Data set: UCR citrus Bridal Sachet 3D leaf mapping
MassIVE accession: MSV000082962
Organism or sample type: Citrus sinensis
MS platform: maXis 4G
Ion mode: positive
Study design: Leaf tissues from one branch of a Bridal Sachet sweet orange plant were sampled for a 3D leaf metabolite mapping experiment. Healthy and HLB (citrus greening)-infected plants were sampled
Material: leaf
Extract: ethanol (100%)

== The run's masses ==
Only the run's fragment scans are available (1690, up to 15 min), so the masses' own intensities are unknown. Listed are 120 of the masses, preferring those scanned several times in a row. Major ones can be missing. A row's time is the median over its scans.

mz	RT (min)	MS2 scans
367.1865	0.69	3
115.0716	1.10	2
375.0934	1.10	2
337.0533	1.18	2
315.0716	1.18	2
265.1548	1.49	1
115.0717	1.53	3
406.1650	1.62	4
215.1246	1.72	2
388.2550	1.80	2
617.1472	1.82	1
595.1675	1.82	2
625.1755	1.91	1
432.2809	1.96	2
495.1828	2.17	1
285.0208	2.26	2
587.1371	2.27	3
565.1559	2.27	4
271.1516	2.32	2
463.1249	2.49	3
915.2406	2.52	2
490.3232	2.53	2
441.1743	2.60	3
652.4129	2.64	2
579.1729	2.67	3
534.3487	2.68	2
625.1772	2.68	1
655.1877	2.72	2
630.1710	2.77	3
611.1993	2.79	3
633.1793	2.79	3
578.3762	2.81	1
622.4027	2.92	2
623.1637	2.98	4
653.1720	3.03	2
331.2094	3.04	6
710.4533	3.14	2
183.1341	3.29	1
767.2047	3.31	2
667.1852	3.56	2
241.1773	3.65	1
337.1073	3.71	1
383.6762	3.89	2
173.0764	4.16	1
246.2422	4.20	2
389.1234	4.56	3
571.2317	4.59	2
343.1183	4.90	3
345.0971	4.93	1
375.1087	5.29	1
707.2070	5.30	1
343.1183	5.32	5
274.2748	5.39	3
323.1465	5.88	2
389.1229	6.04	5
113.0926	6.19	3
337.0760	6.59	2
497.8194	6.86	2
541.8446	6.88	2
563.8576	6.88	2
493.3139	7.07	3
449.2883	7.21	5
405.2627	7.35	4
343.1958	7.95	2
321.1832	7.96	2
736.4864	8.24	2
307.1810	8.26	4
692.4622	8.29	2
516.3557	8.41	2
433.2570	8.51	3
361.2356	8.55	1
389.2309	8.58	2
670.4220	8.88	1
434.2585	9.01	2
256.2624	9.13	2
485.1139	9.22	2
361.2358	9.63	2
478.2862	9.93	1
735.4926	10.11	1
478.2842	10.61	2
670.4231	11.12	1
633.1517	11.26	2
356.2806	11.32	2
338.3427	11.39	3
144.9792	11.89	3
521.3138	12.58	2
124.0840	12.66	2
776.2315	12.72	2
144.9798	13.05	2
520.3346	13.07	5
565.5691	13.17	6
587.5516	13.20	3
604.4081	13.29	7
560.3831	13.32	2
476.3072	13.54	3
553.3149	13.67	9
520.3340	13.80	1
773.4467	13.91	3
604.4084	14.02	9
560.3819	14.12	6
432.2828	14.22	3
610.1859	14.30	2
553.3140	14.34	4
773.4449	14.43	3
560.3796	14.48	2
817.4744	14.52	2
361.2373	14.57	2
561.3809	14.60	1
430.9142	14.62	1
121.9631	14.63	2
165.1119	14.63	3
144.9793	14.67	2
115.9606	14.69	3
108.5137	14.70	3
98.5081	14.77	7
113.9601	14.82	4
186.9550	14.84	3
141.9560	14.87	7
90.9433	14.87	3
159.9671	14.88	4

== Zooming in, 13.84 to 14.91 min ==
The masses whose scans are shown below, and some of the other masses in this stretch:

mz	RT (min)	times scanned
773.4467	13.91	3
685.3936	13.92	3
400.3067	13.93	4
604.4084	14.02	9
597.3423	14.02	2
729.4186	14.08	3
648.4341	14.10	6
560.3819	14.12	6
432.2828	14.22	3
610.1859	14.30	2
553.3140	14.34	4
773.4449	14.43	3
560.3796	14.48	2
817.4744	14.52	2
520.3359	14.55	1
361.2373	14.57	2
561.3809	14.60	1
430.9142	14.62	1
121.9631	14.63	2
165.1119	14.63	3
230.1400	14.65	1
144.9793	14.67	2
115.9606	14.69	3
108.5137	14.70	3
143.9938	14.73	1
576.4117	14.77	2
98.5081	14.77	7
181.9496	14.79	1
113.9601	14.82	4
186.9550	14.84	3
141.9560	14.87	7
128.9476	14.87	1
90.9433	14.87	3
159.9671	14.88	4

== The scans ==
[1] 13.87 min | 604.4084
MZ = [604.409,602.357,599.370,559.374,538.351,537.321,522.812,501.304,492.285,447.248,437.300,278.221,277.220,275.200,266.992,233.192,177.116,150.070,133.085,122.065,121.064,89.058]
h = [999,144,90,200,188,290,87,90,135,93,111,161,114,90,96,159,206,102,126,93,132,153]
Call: Ion formula probably C28H62NO10S+. The call may need more than this one scan.

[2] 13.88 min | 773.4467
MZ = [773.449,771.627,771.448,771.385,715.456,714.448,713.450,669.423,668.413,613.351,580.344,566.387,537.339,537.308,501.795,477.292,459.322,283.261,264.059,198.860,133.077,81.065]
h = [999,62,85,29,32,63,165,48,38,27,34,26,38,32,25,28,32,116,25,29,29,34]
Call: Ion formula probably C41H66NaO12+. A better scan would help confirm this. Estimated probability 0.85.
Candidates for C41H66O12 [M+Na]+, with the chance of each: 0.18 alpha-Hederin, CC1OC(OC2C(OC3CCC4(C)C(CCC5(C)C4CC=C4C6CC(C)(C)CCC6(C(=O)O)CCC45C)C3(C)CO)OCC(O)C2O)C(O)C(O)C1O | 0.05 Saponin PE, CC1(C)CCC2(C(=O)O)CCC3(C)C(=CCC4C5(C)CCC(OC6OCC(O)C(O)C6OC6OC(CO)C(O)C(O)C6O)C(C)(C)C5CCC43C)C2C1 | 0.04 CC1(C)CCC2(C(=O)O)CCC3(C)C(=CCC4C5(C)CCC(OC6OC(CO)C(O)C(O)C6OC6OCC(O)C(O)C6O)C(C)(C)C5CCC43C)C2C1 | 0.03 Pulchinenoside A, C=C(C)C1CCC2(C(=O)O)CCC3(C)C(CCC4C5(C)CCC(OC6OCC(O)C(O)C6OC6OC(C)C(O)C(O)C6O)C(C)(CO)C5CCC43C)C12 | 0.03 CC1OC(OC(=O)C23CCC(C)(C)CC2C2=CCC4C5(C)CCC(OC6OC(CO)C(O)C6O)C(C)(CO)C5CCC4(C)C2(C)CC3)C(O)C(O)C1O | 0.67 not listed

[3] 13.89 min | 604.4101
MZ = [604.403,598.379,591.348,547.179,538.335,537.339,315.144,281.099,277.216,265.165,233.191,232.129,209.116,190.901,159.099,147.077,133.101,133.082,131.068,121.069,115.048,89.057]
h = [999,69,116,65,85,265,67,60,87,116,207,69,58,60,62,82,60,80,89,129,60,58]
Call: Ion formula probably C28H62NO10S+. The call may need more than this one scan. Estimated probability 0.63.

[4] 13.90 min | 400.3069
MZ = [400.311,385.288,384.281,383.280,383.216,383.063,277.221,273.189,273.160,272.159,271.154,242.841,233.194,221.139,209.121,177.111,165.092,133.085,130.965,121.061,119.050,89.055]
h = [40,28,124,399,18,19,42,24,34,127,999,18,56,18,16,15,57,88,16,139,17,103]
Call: Precursor loses NH3 to 383.280. Fragments: 383.280 C22H39O5+, 271.154 C14H23O5+. Tentatively Triton X-45(n=4), CC(C)(C)CC(C)(C)c1ccc(OCCOCCOCCOCCO)cc1 (C22H38O5, [M+NH4]+). Estimated probability 0.66. Class: Benzene and substituted derivatives.
Candidates for C22H38O5 [M+NH4]+, with the chance of each: 0.66 Triton X-45(n=4), CC(C)(C)CC(C)(C)c1ccc(OCCOCCOCCOCCO)cc1 | 0.03 CCCCCC(C)(C)c1ccc(OCCOCCOCCOCCO)cc1 | 0.31 not listed

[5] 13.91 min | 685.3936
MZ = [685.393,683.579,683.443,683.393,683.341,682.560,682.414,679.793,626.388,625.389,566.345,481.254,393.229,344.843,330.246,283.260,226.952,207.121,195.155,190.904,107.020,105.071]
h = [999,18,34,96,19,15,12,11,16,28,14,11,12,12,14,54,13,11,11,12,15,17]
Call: Ion formula C34H62KO11+; adduct and structure open. This ion alone may not settle the call.

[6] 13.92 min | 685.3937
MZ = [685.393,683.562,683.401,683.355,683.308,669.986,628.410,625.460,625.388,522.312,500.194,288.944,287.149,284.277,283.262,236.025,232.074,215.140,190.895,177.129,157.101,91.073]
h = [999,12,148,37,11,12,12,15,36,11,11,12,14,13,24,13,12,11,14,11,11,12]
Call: Ion formula C34H62KO11+; adduct and structure open. This ion alone may not settle the call.

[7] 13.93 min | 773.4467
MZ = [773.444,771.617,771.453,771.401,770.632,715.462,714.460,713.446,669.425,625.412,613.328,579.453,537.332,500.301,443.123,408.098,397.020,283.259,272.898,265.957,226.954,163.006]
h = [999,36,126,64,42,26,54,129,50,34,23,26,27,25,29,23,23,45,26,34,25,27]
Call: Ion formula probably C41H66NaO12+. A better scan would help confirm this.

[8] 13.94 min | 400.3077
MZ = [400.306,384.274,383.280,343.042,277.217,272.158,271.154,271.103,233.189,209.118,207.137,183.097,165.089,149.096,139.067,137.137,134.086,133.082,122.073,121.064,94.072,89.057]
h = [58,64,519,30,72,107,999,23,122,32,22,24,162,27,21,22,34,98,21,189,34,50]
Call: Precursor loses NH3 to 383.280. Assigned product ions: 384.274 C21H38NO5+, 383.280 C22H39O5+, 271.154 C14H23O5+, 165.089 C10H13O2+. Tentatively Triton X-45(n=4), CC(C)(C)CC(C)(C)c1ccc(OCCOCCOCCOCCO)cc1 (C22H38O5, [M+NH4]+). Estimated probability 0.67. Class: Benzene and substituted derivatives.
Candidates for C22H38O5 [M+NH4]+, with the chance of each: 0.67 Triton X-45(n=4), CC(C)(C)CC(C)(C)c1ccc(OCCOCCOCCOCCO)cc1 | 0.03 CCCCCC(C)(C)c1ccc(OCCOCCOCCOCCO)cc1 | 0.30 not listed

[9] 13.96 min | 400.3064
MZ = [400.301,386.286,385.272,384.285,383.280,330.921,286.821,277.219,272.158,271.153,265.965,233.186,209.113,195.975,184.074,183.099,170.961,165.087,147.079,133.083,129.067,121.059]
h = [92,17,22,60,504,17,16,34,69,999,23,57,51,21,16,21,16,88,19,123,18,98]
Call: Precursor loses NH3 to 383.280. Tentatively Triton X-45(n=4), CC(C)(C)CC(C)(C)c1ccc(OCCOCCOCCOCCO)cc1 (C22H38O5, [M+NH4]+). Estimated probability 0.52. Class: Benzene and substituted derivatives. A better scan would help confirm this.
Candidates for C22H38O5 [M+NH4]+, with the chance of each: 0.52 Triton X-45(n=4), CC(C)(C)CC(C)(C)c1ccc(OCCOCCOCCOCCO)cc1 | 0.48 not listed

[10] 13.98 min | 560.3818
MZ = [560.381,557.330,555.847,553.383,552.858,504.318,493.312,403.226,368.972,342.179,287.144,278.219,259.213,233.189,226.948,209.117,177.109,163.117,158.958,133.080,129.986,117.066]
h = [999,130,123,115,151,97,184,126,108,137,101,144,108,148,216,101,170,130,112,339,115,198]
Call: Precursor loses C4H8 to 504.318. Ion formula probably C29H54NO9+. The call may need more than this one scan. Some main peaks are unassigned, so the spectrum may be mixed.

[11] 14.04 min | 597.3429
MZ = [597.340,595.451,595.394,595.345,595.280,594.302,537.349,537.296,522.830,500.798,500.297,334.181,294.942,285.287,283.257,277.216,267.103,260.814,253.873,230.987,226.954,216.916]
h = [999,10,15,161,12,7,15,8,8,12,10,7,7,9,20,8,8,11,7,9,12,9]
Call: Ion formula probably C30H54KO9+. This ion alone may not settle the call.

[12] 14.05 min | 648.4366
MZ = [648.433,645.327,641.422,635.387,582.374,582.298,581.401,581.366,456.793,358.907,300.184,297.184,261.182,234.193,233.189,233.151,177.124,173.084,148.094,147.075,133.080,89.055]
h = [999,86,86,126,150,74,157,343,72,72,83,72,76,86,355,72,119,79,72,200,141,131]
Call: Ion formula probably C33H62NO11+. The call may need more than this one scan.

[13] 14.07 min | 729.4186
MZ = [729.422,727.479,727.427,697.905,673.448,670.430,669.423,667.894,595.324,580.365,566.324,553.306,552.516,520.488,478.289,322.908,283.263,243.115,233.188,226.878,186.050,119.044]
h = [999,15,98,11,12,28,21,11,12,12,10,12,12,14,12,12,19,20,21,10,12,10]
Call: Ion formula C36H66KO12+; adduct and structure open. This ion alone may not settle the call.

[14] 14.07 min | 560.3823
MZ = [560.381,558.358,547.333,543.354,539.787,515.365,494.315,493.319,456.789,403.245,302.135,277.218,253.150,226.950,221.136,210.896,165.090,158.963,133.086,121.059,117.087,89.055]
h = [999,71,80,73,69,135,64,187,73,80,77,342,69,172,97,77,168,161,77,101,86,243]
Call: Precursor loses NH3 to 543.354. Ion formula probably C29H54NO9+. The call may need more than this one scan.

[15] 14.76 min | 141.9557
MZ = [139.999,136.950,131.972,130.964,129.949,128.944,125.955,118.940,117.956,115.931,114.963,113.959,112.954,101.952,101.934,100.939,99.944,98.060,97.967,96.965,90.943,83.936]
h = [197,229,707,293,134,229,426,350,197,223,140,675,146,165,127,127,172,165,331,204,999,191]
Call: Likely inorganic or metal-containing ion. A better scan would help confirm this. Estimated probability 0.78.

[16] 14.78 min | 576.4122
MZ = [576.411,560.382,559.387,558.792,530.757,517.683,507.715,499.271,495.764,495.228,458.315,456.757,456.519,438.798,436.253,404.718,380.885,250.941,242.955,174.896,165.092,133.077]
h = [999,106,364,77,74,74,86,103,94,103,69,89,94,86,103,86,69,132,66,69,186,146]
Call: Precursor loses NH3 to 559.387. Ion formula C30H58NO9+; adduct and structure open. A better scan would help confirm this.

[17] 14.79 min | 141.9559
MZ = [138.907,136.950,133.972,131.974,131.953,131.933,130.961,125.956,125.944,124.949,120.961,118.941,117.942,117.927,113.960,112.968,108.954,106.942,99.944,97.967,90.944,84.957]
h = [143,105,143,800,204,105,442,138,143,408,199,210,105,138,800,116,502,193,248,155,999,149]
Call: Likely inorganic or metal-containing ion. Estimated probability 0.80.

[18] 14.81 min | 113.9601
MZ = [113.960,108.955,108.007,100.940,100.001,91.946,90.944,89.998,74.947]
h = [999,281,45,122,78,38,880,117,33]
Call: Likely inorganic or metal-containing ion. Estimated probability 0.80.

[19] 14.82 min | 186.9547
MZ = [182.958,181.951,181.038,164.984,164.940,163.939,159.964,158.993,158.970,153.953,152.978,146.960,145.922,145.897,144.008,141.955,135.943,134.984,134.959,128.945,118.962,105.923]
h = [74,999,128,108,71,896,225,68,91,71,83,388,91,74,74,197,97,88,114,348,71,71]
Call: Likely inorganic or metal-containing ion. A better scan would help confirm this. Estimated probability 0.78.

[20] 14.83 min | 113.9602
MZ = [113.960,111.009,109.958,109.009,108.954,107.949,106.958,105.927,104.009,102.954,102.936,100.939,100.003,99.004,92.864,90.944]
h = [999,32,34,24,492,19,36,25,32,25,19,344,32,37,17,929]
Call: Likely inorganic or metal-containing ion. Estimated probability 0.80.

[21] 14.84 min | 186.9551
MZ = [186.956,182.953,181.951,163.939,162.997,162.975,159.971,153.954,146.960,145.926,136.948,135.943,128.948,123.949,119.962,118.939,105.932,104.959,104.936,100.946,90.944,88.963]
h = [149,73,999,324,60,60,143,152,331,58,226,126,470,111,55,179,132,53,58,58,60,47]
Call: Likely inorganic or metal-containing ion. Estimated probability 0.80.

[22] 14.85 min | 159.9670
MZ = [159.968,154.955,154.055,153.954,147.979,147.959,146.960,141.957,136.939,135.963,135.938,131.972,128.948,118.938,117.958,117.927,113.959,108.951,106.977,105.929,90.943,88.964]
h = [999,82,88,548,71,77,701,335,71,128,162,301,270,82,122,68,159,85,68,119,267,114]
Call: Likely inorganic or metal-containing ion. Estimated probability 0.80.

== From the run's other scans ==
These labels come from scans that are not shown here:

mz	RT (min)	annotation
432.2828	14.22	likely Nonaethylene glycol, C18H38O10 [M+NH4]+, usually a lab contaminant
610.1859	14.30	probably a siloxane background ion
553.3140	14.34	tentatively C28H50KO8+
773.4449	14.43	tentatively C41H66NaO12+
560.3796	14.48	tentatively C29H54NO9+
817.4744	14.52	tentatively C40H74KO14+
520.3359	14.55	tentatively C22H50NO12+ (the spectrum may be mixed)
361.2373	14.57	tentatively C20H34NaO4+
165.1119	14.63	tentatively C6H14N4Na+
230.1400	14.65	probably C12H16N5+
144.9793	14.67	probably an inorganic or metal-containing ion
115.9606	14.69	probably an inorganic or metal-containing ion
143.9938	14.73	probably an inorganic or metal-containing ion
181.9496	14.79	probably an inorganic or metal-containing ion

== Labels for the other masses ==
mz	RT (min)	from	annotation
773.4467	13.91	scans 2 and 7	tentatively C41H66NaO12+
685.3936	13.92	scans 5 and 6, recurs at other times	probably C34H62KO11+ (perhaps background, or a peak's tail)
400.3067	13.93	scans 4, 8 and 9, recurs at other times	tentatively Triton X-45(n=4), C22H38O5 [M+NH4]+, usually a lab contaminant (perhaps background, or a peak's tail)
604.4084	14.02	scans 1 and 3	tentatively C28H62NO10S+
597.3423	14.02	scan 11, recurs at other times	tentatively C30H54KO9+ (perhaps background, or a peak's tail)
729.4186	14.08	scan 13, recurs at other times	probably C36H66KO12+ (perhaps background, or a peak's tail)
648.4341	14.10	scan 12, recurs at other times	tentatively C33H62NO11+ (perhaps background, or a peak's tail)
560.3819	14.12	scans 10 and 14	tentatively C29H54NO9+ (the spectrum may be mixed)
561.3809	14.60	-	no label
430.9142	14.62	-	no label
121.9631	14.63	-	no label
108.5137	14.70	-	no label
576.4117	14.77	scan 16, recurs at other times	probably C30H58NO9+ (perhaps background, or a peak's tail)
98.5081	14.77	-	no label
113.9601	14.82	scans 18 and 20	probably an inorganic or metal-containing ion
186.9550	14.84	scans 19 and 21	probably an inorganic or metal-containing ion
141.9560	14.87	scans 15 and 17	probably an inorganic or metal-containing ion
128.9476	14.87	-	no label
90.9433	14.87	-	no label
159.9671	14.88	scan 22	probably an inorganic or metal-containing ion